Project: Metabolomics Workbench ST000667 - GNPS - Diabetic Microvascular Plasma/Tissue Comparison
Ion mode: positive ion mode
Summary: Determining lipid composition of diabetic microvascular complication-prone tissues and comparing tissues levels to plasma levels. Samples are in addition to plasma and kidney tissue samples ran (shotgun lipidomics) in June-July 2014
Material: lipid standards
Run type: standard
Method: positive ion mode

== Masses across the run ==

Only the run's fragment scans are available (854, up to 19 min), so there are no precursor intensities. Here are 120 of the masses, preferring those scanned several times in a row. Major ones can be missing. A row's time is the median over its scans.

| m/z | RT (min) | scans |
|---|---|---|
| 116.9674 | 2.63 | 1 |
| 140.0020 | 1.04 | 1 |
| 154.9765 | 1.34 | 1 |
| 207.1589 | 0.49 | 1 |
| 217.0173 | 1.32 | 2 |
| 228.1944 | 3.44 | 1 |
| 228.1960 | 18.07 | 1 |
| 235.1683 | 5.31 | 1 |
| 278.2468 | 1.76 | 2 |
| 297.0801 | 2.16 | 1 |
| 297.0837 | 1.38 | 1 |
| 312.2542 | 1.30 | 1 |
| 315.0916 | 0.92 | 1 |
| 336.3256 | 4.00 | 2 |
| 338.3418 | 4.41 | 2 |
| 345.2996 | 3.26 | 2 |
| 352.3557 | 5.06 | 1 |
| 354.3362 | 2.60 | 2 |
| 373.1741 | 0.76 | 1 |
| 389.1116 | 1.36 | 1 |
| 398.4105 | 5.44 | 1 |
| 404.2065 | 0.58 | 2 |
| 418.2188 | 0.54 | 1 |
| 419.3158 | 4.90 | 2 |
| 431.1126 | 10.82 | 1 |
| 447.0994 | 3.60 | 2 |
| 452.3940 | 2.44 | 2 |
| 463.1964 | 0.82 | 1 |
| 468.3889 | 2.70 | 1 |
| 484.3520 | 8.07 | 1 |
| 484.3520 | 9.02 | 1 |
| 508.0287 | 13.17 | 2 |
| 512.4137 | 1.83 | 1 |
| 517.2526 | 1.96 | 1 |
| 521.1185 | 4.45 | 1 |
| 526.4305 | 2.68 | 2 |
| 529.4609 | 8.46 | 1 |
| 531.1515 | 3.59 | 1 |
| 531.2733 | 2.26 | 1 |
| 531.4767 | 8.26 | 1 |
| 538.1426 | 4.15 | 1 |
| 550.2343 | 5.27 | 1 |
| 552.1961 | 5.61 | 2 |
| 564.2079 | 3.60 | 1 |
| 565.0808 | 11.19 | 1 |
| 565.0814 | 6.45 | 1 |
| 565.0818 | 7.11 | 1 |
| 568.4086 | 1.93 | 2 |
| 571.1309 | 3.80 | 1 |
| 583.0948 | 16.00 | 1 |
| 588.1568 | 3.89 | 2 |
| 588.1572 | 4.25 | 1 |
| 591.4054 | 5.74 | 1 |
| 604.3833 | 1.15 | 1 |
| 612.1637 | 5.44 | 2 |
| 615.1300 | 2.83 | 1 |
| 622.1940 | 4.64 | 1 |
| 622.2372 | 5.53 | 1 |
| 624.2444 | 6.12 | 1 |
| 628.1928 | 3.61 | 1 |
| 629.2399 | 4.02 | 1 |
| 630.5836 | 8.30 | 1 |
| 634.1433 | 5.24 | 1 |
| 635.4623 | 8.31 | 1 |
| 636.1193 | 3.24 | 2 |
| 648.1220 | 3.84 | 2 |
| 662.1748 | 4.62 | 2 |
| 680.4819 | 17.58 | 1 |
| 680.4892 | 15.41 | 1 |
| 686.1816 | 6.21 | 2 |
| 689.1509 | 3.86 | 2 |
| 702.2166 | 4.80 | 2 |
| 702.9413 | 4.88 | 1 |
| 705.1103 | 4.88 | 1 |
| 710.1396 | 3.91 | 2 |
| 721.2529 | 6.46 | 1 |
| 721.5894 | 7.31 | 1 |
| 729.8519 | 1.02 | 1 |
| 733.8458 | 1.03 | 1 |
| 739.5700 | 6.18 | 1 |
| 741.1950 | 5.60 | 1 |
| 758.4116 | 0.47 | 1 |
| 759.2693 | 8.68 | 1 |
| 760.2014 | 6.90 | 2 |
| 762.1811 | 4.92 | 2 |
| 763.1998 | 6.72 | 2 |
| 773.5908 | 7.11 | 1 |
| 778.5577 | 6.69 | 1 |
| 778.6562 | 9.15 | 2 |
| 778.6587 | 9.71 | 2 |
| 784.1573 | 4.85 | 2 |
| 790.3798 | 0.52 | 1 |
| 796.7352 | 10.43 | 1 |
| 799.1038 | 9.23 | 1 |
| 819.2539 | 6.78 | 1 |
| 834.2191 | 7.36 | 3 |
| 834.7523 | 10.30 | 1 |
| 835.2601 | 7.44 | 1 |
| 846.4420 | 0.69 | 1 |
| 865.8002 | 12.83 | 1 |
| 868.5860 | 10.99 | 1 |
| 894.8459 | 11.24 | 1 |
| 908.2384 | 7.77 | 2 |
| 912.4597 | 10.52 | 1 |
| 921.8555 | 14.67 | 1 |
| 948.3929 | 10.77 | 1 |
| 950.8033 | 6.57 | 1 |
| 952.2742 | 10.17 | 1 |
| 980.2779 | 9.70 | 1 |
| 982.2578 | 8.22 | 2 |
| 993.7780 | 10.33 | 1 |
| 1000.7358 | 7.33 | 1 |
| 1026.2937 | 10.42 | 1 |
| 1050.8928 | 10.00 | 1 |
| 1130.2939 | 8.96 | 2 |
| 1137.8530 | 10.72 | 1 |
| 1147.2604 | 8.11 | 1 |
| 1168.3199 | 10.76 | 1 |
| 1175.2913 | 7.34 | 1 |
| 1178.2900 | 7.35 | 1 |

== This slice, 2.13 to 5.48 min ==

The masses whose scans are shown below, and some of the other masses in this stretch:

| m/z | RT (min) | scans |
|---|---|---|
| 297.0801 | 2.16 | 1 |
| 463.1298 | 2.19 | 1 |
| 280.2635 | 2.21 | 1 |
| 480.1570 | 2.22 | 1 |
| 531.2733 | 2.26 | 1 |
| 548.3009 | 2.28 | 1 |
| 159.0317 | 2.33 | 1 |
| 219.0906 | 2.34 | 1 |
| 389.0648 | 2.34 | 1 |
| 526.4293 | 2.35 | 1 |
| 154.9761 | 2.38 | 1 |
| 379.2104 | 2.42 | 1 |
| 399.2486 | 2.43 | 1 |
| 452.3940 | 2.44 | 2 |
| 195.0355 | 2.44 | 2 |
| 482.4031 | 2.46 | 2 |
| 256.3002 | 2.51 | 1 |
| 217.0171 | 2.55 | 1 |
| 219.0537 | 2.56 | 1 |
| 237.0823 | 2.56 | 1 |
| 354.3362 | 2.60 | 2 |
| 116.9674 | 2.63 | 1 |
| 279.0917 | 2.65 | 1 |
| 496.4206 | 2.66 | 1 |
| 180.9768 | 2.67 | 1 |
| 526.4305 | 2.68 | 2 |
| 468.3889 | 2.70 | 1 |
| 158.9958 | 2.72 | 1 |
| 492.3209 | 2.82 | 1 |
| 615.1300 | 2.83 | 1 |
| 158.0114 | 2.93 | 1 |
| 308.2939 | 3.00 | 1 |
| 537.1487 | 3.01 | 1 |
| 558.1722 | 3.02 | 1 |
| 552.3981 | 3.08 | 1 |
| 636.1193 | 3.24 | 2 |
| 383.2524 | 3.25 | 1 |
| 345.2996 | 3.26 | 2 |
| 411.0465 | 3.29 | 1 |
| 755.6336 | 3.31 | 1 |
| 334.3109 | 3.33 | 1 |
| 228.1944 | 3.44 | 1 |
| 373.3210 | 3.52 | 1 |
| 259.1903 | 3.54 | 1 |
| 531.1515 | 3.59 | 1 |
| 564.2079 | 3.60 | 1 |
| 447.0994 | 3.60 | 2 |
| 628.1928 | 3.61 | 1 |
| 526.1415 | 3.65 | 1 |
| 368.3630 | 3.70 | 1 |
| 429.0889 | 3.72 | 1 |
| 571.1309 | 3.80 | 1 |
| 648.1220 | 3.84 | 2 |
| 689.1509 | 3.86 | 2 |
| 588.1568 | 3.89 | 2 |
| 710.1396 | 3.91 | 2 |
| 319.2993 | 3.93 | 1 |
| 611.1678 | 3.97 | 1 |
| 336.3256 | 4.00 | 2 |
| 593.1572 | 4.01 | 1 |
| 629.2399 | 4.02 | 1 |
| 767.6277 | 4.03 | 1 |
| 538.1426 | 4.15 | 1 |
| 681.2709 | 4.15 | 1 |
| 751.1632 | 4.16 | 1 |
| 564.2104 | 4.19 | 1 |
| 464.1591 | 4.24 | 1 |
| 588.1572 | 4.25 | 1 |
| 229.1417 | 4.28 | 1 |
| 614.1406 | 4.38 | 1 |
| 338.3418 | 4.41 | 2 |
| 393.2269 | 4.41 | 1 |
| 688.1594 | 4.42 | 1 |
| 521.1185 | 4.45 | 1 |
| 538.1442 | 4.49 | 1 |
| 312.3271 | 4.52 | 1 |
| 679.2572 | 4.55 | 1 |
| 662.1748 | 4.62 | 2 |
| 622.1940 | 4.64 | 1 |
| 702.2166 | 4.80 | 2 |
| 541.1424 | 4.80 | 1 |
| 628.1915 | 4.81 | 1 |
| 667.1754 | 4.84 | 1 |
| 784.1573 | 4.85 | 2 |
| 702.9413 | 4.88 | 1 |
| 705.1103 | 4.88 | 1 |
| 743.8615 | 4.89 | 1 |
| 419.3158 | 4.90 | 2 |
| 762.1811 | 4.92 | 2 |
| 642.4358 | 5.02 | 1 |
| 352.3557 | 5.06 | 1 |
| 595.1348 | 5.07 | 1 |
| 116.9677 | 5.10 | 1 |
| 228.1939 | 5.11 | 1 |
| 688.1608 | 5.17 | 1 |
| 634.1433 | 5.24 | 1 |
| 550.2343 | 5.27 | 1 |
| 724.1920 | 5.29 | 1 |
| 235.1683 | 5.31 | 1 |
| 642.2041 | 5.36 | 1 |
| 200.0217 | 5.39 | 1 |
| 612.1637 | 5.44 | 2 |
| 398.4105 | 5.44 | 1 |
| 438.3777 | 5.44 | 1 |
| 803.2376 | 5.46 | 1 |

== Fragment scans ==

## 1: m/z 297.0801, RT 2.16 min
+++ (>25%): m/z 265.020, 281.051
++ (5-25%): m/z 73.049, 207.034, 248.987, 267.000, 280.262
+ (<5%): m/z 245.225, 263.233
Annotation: Likely siloxane background ion.

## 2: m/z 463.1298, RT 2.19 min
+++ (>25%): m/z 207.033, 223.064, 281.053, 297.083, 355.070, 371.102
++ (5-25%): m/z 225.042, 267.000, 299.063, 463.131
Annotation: Unassigned.

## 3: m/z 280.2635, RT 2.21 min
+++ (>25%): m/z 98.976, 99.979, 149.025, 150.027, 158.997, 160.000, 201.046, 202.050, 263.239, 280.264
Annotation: The ion is C18H34NO+. A better scan would help confirm this. Some main peaks are unassigned, so the spectrum may be mixed.

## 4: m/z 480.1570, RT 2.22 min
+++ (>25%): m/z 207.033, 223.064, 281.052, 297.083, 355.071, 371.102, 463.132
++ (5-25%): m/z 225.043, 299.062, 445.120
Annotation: Precursor loses NH3 to 463.132, H2O + NH3 to 445.120.

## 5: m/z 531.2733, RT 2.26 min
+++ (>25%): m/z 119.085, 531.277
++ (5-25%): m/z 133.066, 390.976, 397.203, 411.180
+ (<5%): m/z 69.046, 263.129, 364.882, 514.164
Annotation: Ion formula probably C33H39O6+. This ion alone may not settle the call.
Peak formulas, by exact mass:
531.277 = precursor
411.180 = C24H27O6+
397.203 = C24H29O5+
263.129 = C15H19O4+
133.066 = C9H9O+
119.085 = C9H11+

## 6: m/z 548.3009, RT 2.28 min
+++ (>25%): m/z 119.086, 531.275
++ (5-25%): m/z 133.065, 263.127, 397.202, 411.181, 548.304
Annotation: Likely formula C33H38O6 ([M+NH4]+, ion C33H42NO6+).
Peak formulas, by exact mass:
548.304 = precursor
531.275 = C33H39O6+
411.181 = C24H27O6+
397.202 = C24H29O5+
263.127 = C15H19O4+
133.065 = C9H9O+
119.086 = C9H11+

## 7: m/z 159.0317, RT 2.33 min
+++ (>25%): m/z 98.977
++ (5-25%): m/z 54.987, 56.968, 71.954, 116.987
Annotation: Likely inorganic or metal-containing ion.

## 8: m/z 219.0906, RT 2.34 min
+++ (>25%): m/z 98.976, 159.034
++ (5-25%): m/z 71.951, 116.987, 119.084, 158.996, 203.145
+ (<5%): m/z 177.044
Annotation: Likely metal adduct ion.

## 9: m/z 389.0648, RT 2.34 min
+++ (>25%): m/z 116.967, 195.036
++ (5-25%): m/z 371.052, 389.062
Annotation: Possibly a dimer of the ion at 195.036.

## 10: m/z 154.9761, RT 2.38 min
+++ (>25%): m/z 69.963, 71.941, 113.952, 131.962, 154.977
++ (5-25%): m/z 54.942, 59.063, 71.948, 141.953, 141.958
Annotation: Likely inorganic or metal-containing ion.

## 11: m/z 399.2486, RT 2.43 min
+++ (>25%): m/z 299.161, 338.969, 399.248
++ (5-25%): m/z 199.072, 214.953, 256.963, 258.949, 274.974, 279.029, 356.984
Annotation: The ion is C18H40O7P+.

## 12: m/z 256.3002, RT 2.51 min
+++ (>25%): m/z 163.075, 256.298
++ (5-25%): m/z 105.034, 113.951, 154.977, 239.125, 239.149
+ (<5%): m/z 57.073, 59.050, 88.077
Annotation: Ion formula probably C17H38N+. This spectrum alone may not be enough to confirm it.

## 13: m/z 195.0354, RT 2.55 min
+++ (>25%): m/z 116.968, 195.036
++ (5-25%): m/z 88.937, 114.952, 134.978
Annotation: Likely inorganic or metal-containing ion.

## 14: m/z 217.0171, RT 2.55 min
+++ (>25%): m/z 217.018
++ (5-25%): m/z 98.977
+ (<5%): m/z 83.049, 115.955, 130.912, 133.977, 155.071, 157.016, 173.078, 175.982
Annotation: Likely metal adduct ion.

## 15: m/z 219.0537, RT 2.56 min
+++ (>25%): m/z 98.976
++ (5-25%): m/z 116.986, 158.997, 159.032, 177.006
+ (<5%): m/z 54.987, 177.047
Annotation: Likely metal adduct ion.

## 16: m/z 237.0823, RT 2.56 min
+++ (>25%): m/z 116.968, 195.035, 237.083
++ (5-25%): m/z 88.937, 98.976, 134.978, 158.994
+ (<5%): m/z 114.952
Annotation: Likely inorganic or metal-containing ion.

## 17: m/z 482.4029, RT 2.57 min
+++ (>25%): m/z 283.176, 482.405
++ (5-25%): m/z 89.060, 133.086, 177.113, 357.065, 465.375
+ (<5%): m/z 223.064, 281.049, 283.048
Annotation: Precursor loses NH3 to 465.375. Fragments with one fitting formula: 89.060 C4H9O2+.

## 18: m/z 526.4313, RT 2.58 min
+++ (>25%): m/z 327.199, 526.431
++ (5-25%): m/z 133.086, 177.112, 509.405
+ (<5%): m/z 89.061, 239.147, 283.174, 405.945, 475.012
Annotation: Likely formula C27H56O8 ([M+NH4]+, ion C27H60NO8+).
Peak formulas, by exact mass:
526.431 = precursor
509.405 = C27H57O8+
327.199 = C14H31O8+
283.174 = C12H27O7+

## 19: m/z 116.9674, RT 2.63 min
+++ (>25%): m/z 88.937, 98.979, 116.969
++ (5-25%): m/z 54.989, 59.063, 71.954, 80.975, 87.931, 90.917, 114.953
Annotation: Likely inorganic or metal-containing ion.

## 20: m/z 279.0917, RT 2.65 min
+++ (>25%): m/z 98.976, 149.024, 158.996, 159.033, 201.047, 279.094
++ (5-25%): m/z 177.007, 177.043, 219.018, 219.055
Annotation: Likely metal adduct ion.

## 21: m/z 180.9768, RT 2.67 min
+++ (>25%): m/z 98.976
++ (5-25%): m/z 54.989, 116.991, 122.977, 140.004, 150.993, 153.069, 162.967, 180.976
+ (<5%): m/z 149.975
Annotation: Likely inorganic or metal-containing ion.

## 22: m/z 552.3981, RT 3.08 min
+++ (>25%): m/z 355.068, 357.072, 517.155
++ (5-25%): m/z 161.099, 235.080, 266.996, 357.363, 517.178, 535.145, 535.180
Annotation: Ion formula probably C28H59NO7P+. A better scan would help confirm this. Some main peaks are unassigned, so the spectrum may be mixed.

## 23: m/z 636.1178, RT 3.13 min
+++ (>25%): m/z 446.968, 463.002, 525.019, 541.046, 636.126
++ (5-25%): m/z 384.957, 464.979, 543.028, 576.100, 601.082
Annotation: Precursor loses H2O + NH3 to 601.082, C2H4O2 to 576.100.

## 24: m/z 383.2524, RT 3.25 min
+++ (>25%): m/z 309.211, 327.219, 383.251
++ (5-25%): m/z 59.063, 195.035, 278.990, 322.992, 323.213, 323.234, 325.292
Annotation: Ion formula probably C20H40KO4+. This ion alone may not settle the call.

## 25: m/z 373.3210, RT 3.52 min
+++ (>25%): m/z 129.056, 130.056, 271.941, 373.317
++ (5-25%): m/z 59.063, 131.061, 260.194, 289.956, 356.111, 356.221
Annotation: Ion formula probably C22H43O4+. What was isolated is the M+2 isotope of that ion.

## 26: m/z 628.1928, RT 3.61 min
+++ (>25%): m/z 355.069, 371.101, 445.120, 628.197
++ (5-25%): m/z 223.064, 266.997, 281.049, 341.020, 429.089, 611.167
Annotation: Precursor loses NH3 to 611.167.

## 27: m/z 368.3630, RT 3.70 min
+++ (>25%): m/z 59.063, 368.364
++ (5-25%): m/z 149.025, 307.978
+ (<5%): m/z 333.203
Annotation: Ion formula probably C22H46N3O+. This ion alone may not settle the call. Some main peaks are unassigned, so the spectrum may be mixed.

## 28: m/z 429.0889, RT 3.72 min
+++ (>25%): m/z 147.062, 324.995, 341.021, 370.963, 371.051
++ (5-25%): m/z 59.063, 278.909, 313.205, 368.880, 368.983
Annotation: Likely siloxane background ion. A better scan would help confirm this.

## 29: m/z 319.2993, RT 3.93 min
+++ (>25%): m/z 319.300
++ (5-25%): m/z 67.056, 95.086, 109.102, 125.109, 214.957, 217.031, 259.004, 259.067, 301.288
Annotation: Ion formula probably C22H39O+. A better scan would help confirm this.

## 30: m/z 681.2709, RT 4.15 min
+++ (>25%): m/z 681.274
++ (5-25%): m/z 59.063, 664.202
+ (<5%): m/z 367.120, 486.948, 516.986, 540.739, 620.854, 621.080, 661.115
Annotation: Not annotated.

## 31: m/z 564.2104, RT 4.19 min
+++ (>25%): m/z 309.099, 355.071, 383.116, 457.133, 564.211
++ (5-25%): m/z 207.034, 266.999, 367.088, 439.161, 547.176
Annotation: Likely siloxane background ion.

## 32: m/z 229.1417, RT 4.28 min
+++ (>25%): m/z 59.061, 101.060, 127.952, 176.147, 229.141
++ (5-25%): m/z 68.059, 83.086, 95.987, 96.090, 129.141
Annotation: Ion formula probably C12H21O4+. This spectrum alone may not be enough to confirm it.

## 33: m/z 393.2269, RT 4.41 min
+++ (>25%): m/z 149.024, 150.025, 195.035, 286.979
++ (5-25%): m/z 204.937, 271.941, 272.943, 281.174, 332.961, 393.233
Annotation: Ion formula probably C22H33O6+.

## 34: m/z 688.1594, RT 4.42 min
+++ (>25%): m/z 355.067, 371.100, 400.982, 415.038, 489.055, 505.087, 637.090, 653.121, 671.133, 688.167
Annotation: Precursor loses NH3 to 671.133, H2O + NH3 to 653.121.

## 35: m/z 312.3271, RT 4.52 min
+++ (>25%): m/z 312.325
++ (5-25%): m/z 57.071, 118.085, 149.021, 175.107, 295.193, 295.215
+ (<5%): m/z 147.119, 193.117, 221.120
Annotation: Ion formula probably C20H42NO+. This spectrum alone may not be enough to confirm it.

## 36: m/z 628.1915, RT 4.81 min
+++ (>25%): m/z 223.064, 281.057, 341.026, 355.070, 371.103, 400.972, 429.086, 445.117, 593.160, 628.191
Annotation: Likely siloxane background ion.

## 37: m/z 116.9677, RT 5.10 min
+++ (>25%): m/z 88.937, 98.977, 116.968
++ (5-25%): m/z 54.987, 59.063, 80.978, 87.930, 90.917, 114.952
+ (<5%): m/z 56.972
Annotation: Likely inorganic or metal-containing ion.

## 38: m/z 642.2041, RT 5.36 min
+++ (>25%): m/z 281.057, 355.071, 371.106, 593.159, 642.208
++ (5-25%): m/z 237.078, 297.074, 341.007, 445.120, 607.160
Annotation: Likely siloxane background ion. A better scan would help confirm this.

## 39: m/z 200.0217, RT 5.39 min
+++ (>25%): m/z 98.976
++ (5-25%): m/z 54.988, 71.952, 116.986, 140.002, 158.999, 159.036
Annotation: Likely calcium adduct ion: CaC6H10NO4+.

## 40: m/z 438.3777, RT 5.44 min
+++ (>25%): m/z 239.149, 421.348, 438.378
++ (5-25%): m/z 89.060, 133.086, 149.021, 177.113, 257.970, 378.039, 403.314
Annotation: Ion formula probably C23H52NO6+. This spectrum alone may not be enough to confirm it.
Peak formulas, by exact mass:
438.378 = precursor
239.149 = C10H23O6+
Ranked candidates for C23H48O6 [M+NH4]+:
2-[2-[2-[2-(2-tridecoxyethoxy)ethoxy]ethoxy]ethoxy]ethanol, CCCCCCCCCCCCCOCCOCCOCCOCCOCCO, p=17%
not listed, p=83%

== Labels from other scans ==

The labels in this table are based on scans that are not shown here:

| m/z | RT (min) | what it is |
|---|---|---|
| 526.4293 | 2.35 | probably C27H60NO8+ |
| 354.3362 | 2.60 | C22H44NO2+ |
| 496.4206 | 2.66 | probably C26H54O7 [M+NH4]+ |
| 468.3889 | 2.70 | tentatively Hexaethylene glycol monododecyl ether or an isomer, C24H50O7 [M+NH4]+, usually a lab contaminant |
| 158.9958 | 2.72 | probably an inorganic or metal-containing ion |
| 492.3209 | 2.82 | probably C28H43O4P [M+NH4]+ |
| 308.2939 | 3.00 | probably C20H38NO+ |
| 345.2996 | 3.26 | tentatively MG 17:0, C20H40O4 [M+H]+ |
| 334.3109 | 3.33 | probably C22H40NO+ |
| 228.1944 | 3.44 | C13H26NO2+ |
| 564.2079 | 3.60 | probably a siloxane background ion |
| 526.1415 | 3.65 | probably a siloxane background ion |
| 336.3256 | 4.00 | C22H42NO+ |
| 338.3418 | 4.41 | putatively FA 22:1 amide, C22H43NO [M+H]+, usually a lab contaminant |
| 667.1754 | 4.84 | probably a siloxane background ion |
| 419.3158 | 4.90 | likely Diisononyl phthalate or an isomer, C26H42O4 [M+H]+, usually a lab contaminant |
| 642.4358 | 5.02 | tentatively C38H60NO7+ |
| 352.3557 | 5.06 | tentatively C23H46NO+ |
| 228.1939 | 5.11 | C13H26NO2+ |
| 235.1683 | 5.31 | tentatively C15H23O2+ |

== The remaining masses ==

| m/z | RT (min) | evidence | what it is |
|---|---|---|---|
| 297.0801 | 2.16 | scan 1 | probably a siloxane background ion |
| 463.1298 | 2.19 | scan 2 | unknown |
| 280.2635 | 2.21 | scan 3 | probably C18H34NO+ (the spectrum may be mixed) |
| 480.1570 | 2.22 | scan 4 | unknown |
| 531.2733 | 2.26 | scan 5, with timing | probably [M+H]+ of the molecule that gives 548.3009 (C33H38O6) |
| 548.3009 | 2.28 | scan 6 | probably C33H38O6 [M+NH4]+ |
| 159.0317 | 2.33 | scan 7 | probably an inorganic or metal-containing ion |
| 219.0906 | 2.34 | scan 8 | probably a metal adduct ion |
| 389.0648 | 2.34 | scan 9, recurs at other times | unknown (perhaps background, or a peak's tail) |
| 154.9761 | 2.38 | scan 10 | probably an inorganic or metal-containing ion |
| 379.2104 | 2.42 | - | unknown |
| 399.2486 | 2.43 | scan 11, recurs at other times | probably C18H40O7P+ (perhaps background, or a peak's tail) |
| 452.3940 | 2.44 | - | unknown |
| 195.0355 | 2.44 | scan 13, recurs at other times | probably an inorganic or metal-containing ion (perhaps background, or a peak's tail) |
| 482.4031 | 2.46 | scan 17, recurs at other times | unknown (perhaps background, or a peak's tail) |
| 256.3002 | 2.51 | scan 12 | tentatively C17H38N+ |
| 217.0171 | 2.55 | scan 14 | probably a metal adduct ion |
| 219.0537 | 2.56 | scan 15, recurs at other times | probably a metal adduct ion (perhaps background, or a peak's tail) |
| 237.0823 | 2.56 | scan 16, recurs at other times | probably an inorganic or metal-containing ion (perhaps background, or a peak's tail) |
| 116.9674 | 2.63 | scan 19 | probably an inorganic or metal-containing ion |
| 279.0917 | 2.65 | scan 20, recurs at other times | probably a metal adduct ion (perhaps background, or a peak's tail) |
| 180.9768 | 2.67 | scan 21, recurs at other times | probably an inorganic or metal-containing ion (perhaps background, or a peak's tail) |
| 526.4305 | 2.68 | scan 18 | probably C27H56O8 [M+NH4]+ |
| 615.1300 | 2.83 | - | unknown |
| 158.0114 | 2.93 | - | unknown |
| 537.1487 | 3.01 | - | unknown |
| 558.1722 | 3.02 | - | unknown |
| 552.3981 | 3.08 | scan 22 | tentatively C28H59NO7P+ (the spectrum may be mixed) |
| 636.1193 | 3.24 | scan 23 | unknown |
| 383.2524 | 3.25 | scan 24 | tentatively C20H40KO4+ |
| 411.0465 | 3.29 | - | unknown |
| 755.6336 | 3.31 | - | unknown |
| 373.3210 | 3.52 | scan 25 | perhaps an isotope peak of C22H43O4+ |
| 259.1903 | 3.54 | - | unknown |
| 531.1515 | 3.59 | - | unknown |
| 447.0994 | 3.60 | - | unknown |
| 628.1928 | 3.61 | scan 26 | unknown |
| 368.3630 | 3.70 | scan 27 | tentatively C22H46N3O+ (the spectrum may be mixed) |
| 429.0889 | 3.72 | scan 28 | probably a siloxane background ion |
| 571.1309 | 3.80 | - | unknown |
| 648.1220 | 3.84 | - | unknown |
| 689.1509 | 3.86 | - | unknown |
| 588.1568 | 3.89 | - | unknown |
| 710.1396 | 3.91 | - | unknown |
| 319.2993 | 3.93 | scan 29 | tentatively C22H39O+ |
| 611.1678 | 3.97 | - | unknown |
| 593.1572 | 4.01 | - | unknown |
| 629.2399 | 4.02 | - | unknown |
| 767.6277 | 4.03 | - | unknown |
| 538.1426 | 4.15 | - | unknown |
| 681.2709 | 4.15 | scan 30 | unknown |
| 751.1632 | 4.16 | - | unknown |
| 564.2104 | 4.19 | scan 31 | probably a siloxane background ion |
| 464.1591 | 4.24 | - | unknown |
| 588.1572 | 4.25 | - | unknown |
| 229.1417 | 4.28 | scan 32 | tentatively C12H21O4+ |
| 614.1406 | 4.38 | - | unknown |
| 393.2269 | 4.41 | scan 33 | tentatively C22H33O6+ |
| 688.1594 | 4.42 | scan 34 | unknown |
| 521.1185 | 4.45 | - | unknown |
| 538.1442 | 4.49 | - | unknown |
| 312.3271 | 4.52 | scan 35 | tentatively C20H42NO+ |
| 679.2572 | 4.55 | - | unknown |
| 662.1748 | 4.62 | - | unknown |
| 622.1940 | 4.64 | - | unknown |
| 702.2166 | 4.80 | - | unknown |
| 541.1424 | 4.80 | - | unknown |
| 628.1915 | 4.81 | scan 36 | probably a siloxane background ion |
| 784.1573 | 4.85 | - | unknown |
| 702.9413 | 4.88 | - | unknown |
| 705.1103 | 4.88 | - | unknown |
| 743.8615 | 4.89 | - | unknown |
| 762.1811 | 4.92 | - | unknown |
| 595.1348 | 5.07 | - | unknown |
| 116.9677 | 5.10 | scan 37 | probably an inorganic or metal-containing ion |
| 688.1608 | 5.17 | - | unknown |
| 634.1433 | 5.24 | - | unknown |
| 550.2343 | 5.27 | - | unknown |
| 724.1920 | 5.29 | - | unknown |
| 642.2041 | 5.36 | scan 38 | probably a siloxane background ion |
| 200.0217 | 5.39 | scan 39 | probably a calcium adduct ion |
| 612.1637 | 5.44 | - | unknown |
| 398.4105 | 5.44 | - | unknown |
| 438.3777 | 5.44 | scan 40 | tentatively C23H52NO6+ |
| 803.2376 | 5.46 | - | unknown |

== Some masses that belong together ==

- At 2.28 min, 2 masses probably come from one molecule, C33H38O6: 548.3009 [M+NH4]+ and 531.2733 [M+H]+.